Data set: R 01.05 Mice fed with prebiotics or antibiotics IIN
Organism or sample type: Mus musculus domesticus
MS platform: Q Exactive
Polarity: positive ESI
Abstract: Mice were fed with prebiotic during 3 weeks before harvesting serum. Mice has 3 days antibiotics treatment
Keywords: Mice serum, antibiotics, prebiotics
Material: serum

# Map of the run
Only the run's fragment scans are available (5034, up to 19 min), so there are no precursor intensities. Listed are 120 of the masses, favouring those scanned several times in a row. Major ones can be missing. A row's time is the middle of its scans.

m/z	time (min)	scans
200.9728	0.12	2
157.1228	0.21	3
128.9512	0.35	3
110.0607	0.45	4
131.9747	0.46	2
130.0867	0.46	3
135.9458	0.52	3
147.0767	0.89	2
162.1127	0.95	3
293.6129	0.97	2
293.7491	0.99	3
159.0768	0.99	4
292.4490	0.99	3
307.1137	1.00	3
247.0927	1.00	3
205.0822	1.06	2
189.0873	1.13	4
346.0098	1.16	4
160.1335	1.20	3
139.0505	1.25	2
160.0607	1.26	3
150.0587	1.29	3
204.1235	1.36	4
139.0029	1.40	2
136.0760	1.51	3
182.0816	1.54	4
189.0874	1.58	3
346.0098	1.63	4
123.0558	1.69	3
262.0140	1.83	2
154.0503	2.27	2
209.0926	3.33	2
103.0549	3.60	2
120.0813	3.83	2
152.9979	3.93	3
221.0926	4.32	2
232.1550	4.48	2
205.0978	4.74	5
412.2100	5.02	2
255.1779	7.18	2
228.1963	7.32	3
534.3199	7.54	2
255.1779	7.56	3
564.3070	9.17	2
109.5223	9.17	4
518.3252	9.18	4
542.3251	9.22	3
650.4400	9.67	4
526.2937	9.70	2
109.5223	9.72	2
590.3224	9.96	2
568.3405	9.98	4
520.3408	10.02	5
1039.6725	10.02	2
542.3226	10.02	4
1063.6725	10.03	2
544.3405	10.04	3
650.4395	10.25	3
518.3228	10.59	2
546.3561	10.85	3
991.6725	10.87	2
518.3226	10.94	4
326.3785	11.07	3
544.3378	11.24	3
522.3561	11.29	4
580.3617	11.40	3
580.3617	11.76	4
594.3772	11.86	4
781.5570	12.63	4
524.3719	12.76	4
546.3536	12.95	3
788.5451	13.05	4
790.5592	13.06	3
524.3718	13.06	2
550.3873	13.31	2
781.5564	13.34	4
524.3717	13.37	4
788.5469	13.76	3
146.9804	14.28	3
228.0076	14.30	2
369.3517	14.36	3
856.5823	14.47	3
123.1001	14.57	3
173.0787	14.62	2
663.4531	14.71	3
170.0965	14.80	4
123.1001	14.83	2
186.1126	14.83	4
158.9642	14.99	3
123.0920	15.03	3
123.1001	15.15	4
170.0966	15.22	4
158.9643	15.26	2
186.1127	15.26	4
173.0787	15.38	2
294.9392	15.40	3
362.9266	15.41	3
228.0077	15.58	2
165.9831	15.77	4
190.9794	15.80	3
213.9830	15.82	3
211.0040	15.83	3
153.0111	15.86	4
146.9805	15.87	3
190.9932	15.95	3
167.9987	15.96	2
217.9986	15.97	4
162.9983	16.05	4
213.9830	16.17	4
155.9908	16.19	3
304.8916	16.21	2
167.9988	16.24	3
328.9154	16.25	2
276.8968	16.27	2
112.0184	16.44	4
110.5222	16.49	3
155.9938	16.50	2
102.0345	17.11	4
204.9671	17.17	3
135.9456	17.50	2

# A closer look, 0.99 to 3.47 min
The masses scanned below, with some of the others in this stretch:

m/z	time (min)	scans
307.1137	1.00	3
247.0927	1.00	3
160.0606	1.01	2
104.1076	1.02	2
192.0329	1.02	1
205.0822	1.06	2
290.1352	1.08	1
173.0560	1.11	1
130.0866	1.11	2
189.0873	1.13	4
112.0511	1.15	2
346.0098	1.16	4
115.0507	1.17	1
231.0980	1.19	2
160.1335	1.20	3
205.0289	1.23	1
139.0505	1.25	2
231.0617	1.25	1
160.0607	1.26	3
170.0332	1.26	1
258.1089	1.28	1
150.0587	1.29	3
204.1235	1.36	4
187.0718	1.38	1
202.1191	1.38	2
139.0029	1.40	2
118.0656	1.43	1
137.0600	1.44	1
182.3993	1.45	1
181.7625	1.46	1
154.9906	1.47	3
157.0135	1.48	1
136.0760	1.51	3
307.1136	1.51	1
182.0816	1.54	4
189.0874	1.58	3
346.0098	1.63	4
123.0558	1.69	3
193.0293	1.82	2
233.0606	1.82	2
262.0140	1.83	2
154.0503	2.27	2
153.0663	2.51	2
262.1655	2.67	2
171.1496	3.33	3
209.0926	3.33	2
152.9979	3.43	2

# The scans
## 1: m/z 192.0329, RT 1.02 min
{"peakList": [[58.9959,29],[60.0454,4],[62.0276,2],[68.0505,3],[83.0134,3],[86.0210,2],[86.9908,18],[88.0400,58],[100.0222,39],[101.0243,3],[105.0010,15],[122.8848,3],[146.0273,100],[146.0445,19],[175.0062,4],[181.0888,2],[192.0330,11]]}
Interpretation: Likely formula C6H9NO4S ([M+H]+, ion C6H10NO4S+). Class: Carboxylic acids and derivatives.
Peak assignments:
58.9959 C2H3S+
60.0454 C2H6NO+
86.9908 C3H3OS+
88.0400 C3H6NO2+
100.0222 C4H6NS+ (loss of C2H4O4)
105.0010 C3H5O2S+ (loss of C3H5NO2)
146.0273 C5H8NO2S+ (loss of CH2O2)
192.0330 C6H10NO4S+ precursor
Structure candidates for C6H9NO4S [M+H]+, most likely first:
0.50 2-methyl-1,3-thiazolidine-2,4-dicarboxylic acid, CC1(C(=O)O)NC(C(=O)O)CS1
0.08 2-(carboxymethyl)-1,3-thiazolidine-4-carboxylic acid, O=C(O)CC1NC(C(=O)O)CS1
0.05 2-methyl-1,3-thiazolidine-2,5-dicarboxylic acid, CC1(C(=O)O)NCC(C(=O)O)S1
0.04 thiomorpholine-3,5-dicarboxylic acid, O=C(O)C1CSCC(C(=O)O)N1
0.33 other

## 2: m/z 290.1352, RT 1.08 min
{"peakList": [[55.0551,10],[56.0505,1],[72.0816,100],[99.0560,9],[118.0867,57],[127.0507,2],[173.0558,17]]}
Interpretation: Likely formula C11H19N3O6 ([M+H]+, ion C11H20N3O6+).
Peak assignments:
55.0551 C4H7+
72.0816 C4H10N+
99.0560 C4H7N2O+
118.0867 C5H12NO2+
173.0558 C6H9N2O4+

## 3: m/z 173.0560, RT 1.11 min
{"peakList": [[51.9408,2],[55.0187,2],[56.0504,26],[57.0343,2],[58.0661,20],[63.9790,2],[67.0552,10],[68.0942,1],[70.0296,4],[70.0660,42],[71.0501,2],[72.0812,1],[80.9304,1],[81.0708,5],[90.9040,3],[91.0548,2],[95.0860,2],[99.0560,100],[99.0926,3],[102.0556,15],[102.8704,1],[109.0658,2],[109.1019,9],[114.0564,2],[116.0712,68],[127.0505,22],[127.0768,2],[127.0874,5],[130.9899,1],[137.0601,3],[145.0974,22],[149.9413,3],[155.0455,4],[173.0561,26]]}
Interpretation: Composition C6H9N2O4+; not identified further.
Peak assignments:
56.0504 C3H6N+
58.0661 C3H8N+
67.0552 C5H7+
70.0660 C4H8N+
99.0560 C4H7N2O+ (loss of C2H2O3)
102.0556 C4H8NO2+ (loss of C2HNO2)
127.0505 C5H7N2O2+ (loss of CH2O2)
173.0561 C6H9N2O4+ precursor

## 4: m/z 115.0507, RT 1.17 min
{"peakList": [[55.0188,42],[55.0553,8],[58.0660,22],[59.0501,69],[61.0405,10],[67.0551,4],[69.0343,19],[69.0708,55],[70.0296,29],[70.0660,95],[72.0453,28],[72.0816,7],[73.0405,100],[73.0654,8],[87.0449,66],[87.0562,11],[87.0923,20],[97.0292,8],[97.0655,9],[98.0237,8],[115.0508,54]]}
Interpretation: Likely formula C4H6N2O2 ([M+H]+, ion C4H7N2O2+).
Peak assignments:
55.0188 C3H3O+ (loss of CH4N2O)
59.0501 C3H7O+ (loss of CN2O)
70.0296 C3H4NO+ (loss of CH3NO)
72.0453 C3H6NO+ (loss of HNCO)
73.0405 C2H5N2O+ (loss of C2H2O)
87.0562 C3H7N2O+ (loss of CO)
98.0237 C4H4NO2+ (loss of NH3)
115.0508 C4H7N2O2+ precursor
Structure candidates for C4H6N2O2 [M+H]+, most likely first:
0.48 5,6-Dihydrouracil, O=C1CCNC(=O)N1
0.03 3-amino-5-hydroxy-3,4-dihydropyrrol-2-one, NC1CC(O)=NC1=O
0.03 5-hydroxy-3,4-dihydro-1H-pyrimidin-2-one, O=C1NC=C(O)CN1
0.46 other

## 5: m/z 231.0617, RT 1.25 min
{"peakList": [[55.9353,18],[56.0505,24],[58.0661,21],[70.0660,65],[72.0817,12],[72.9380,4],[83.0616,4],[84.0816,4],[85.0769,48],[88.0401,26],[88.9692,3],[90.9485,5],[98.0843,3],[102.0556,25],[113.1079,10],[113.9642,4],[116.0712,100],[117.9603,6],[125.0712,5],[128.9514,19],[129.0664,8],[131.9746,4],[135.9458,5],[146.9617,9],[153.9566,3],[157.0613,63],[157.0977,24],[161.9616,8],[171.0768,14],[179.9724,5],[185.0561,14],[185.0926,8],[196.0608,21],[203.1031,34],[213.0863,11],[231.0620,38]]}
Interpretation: Best formula C8H10N2O6 as [M+H]+; not identified further.
Peak assignments:
56.0505 C3H6N+
58.0661 C3H8N+
70.0660 C4H8N+
85.0769 C4H9N2+
88.0401 C3H6NO2+
102.0556 C4H8NO2+
116.0712 C5H10NO2+
125.0712 C6H9N2O+
129.0664 C5H9N2O2+
157.0613 C6H9N2O3+ (loss of C2H2O3)
185.0561 C7H9N2O4+ (loss of CH2O2)
231.0620 C8H11N2O6+ precursor

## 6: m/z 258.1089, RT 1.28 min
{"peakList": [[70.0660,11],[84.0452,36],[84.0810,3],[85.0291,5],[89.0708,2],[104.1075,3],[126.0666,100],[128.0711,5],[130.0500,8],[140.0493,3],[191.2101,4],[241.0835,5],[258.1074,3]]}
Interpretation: Likely formula C10H15N3O5 ([M+H]+, ion C10H16N3O5+).
Peak assignments:
70.0660 C4H8N+
84.0452 C4H6NO+
85.0291 C4H5O2+
126.0666 C5H8N3O+
130.0500 C5H8NO3+
241.0835 C10H13N2O5+ (loss of NH3)
258.1074 C10H16N3O5+ precursor
Structure candidates for C10H15N3O5 [M+H]+, most likely first:
0.25 5-Methylcytidine, Cc1cn(C2OC(CO)C(O)C2O)c(=O)nc1N
0.05 N4-methylcytidine, CNc1ccn(C2OC(CO)C(O)C2O)c(=O)n1
0.70 other

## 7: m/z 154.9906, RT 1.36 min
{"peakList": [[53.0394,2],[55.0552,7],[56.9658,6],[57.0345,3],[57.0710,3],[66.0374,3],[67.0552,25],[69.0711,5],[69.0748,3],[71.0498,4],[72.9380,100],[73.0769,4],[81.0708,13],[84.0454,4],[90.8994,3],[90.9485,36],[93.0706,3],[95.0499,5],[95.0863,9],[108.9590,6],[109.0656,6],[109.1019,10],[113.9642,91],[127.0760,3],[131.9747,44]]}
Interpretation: Likely iron adduct ion: FeC4H7N2O+.

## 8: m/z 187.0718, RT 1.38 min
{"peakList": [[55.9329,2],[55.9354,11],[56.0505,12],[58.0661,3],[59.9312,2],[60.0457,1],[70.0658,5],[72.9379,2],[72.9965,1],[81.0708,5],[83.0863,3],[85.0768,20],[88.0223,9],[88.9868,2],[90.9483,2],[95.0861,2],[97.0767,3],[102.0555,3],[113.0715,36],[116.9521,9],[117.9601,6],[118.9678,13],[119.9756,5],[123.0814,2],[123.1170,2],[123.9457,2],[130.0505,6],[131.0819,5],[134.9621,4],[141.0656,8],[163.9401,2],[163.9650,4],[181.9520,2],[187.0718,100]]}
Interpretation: Best ion formula, uncertain: C7H11N2O4+.
Peak assignments:
56.0505 C3H6N+
58.0661 C3H8N+
60.0457 C2H6NO+
70.0658 C4H8N+
81.0708 C6H9+
83.0863 C6H11+
85.0768 C4H9N2+
88.9868 C2HO4+ (loss of C5H10N2)
97.0767 C5H9N2+ (loss of C2H2O4)
102.0555 C4H8NO2+ (loss of C3H3NO2)
113.0715 C5H9N2O+ (loss of C2H2O3)
130.0505 C5H8NO3+ (loss of C2H3NO)
131.0819 C5H11N2O2+ (loss of C2O2)
187.0718 C7H11N2O4+ precursor
Structure candidates for C7H10N2O4 [M+H]+, most likely first:
0.11 2-(4-methyl-2,3-dioxopiperazin-1-yl)acetic acid, CN1CCN(CC(=O)O)C(=O)C1=O
0.89 other

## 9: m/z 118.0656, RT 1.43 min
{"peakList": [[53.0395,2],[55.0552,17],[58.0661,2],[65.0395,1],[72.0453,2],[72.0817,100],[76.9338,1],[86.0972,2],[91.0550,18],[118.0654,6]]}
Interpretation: Composition C8H8N+; not identified further. Much of the strong signal is not assigned to this ion.

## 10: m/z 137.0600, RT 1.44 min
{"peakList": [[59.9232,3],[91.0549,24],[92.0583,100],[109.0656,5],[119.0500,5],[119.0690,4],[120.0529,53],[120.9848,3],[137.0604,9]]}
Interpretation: Likely formula C8H8O2 ([M+H]+, ion C8H9O2+). Much of the strong signal is not assigned to this ion.

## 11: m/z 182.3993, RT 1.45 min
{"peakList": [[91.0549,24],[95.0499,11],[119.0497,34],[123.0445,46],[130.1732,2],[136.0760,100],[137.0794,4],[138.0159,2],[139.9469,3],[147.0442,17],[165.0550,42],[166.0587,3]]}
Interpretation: No formula scored well. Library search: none.

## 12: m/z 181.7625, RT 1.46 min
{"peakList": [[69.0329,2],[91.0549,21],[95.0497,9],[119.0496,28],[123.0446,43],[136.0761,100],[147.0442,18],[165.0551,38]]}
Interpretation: No formula scored well. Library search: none.

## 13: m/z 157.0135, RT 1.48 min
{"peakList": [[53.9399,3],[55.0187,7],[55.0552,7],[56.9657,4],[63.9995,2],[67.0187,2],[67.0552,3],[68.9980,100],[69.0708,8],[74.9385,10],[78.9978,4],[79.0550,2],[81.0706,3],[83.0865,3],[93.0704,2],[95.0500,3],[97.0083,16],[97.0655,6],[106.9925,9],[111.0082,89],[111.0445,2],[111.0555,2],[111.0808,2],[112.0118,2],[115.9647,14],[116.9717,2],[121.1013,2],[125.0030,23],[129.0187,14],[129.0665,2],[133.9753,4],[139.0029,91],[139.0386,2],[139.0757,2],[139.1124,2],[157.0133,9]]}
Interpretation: Likely formula C6H4O5 ([M+H]+, ion C6H5O5+).
Peak assignments:
55.0187 C3H3O+
68.9980 C3HO2+ (loss of C3H4O3)
111.0082 C5H3O3+ (loss of CH2O2)
129.0187 C5H5O4+ (loss of CO)
157.0133 C6H5O5+ precursor
Structure candidates for C6H4O5 [M+H]+, most likely first:
0.11 2-hydroxy-6-oxopyran-4-carboxylic acid, O=C(O)c1cc(O)oc(=O)c1
0.08 2,5-Furandicarboxylic acid, O=C(O)c1ccc(C(=O)O)o1
0.06 4-hydroxy-6-oxopyran-3-carboxylic acid, O=C(O)c1coc(=O)cc1O
0.05 4-hydroxy-6-oxopyran-2-carboxylic acid, O=C(O)c1cc(O)cc(=O)o1
0.70 other

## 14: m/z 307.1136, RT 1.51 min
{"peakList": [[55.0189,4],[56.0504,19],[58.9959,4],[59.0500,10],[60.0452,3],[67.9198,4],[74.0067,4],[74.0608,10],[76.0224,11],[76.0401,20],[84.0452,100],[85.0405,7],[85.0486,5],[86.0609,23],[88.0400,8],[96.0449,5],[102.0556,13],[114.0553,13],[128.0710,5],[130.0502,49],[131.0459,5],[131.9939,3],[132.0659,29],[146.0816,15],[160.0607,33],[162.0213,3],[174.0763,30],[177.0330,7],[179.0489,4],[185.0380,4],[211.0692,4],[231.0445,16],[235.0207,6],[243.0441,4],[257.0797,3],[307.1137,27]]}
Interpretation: Likely formula C11H18N2O8 ([M+H]+, ion C11H19N2O8+).
Peak assignments:
56.0504 C3H6N+
59.0500 C3H7O+
74.0608 C3H8NO+
76.0401 C2H6NO2+
84.0452 C4H6NO+
85.0405 C3H5N2O+
86.0609 C4H8NO+
88.0400 C3H6NO2+
96.0449 C5H6NO+
102.0556 C4H8NO2+
114.0553 C5H8NO2+
128.0710 C6H10NO2+
130.0502 C5H8NO3+
131.0459 C4H7N2O3+
132.0659 C5H10NO3+
146.0816 C6H12NO3+
160.0607 C6H10NO4+
174.0763 C7H12NO4+
235.0207 C6H7N2O8+ (loss of C5H12)
307.1137 C11H19N2O8+ precursor
Structure candidates for C11H18N2O8 [M+H]+, most likely first:
0.20 CC(CN(CC(=O)O)CC(=O)O)N(CC(=O)O)CC(=O)O
0.04 CC(C(=O)O)N(CCN(CC(=O)O)CC(=O)O)CC(=O)O
0.76 other

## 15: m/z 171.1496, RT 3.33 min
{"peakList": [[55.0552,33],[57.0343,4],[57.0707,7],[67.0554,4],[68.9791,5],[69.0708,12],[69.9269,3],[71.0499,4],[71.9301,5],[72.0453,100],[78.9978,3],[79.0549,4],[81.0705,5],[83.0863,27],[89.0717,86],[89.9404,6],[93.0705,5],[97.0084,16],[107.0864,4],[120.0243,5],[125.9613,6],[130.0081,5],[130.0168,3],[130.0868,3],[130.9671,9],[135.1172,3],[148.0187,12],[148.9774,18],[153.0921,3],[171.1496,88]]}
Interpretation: Likely formula C9H18N2O ([M+H]+, ion C9H19N2O+).
Peak assignments:
55.0552 C4H7+
57.0707 C4H9+
67.0554 C5H7+
69.0708 C5H9+
72.0453 C3H6NO+ (loss of C6H13N)
81.0705 C6H9+ (loss of C3H10N2O)
83.0863 C6H11+ (loss of C3H8N2O)
89.0717 C3H9N2O+ (loss of C6H10)
93.0705 C7H9+
107.0864 C8H11+
171.1496 C9H19N2O+ precursor
Structure candidates for C9H18N2O [M+H]+, most likely first:
0.38 3-Cyclohexyl-1,1-dimethylurea, CN(C)C(=O)NC1CCCCC1
0.62 other

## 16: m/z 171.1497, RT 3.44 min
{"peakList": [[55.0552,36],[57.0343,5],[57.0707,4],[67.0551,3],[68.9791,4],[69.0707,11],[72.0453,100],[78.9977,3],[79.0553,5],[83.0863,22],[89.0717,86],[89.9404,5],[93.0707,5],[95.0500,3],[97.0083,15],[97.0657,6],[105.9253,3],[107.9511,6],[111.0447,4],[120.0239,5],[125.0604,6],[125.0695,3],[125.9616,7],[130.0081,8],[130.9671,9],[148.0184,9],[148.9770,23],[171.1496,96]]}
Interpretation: Likely formula C9H18N2O ([M+H]+, ion C9H19N2O+).
Peak assignments:
55.0552 C4H7+
57.0343 C3H5O+
69.0707 C5H9+
72.0453 C3H6NO+ (loss of C6H13N)
79.0553 C6H7+
83.0863 C6H11+ (loss of C3H8N2O)
89.0717 C3H9N2O+ (loss of C6H10)
93.0707 C7H9+
97.0657 C6H9O+ (loss of C3H10N2)
171.1496 C9H19N2O+ precursor
Structure candidates for C9H18N2O [M+H]+, most likely first:
0.37 3-Cyclohexyl-1,1-dimethylurea, CN(C)C(=O)NC1CCCCC1
0.63 other

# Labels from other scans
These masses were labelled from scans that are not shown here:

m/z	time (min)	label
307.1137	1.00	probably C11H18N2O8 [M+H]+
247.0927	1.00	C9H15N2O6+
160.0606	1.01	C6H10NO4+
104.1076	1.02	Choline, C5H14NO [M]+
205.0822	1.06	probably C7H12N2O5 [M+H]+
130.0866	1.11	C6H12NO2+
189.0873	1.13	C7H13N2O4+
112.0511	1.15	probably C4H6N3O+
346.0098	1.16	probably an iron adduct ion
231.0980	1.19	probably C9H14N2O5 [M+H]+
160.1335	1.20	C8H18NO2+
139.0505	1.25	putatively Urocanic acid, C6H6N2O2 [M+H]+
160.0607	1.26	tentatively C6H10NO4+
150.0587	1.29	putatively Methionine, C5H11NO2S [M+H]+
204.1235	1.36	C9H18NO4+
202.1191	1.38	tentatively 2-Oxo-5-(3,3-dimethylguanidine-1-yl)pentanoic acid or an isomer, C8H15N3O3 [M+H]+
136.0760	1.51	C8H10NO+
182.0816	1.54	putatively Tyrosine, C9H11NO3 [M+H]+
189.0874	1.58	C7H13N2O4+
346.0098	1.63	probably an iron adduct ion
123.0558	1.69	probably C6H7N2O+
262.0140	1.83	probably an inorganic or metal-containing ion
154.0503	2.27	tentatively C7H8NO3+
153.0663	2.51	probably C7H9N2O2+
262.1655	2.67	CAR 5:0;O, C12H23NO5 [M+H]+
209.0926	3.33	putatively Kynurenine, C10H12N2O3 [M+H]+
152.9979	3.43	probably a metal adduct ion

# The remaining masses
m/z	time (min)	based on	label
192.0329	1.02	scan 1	probably C6H9NO4S [M+H]+
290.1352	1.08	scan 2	probably C11H19N3O6 [M+H]+
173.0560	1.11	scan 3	C6H9N2O4+
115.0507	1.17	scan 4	probably C4H6N2O2 [M+H]+
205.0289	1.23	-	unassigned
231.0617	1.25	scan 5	probably C8H10N2O6 [M+H]+
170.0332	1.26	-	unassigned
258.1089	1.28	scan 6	probably C10H15N3O5 [M+H]+
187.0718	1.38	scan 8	tentatively C7H11N2O4+
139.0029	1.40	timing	probably [M+H-H2O]+ of the molecule that gives 157.0135 (C6H4O5)
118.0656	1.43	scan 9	probably C8H8N+ (the spectrum may be mixed)
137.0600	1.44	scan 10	probably C8H8O2 [M+H]+ (the spectrum may be mixed)
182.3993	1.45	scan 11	unassigned
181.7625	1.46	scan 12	unassigned
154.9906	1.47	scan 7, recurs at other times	probably an iron adduct ion (perhaps background, or a peak's tail)
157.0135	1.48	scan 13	probably C6H4O5 [M+H]+
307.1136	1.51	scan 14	probably C11H18N2O8 [M+H]+
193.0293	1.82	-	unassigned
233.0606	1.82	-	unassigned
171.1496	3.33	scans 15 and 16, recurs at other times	probably C9H18N2O [M+H]+ (perhaps background, or a peak's tail)

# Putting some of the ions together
- At 1.48 min, 2 masses probably come from one molecule, C6H4O5: 157.0135 [M+H]+ and 139.0029 [M+H-H2O]+.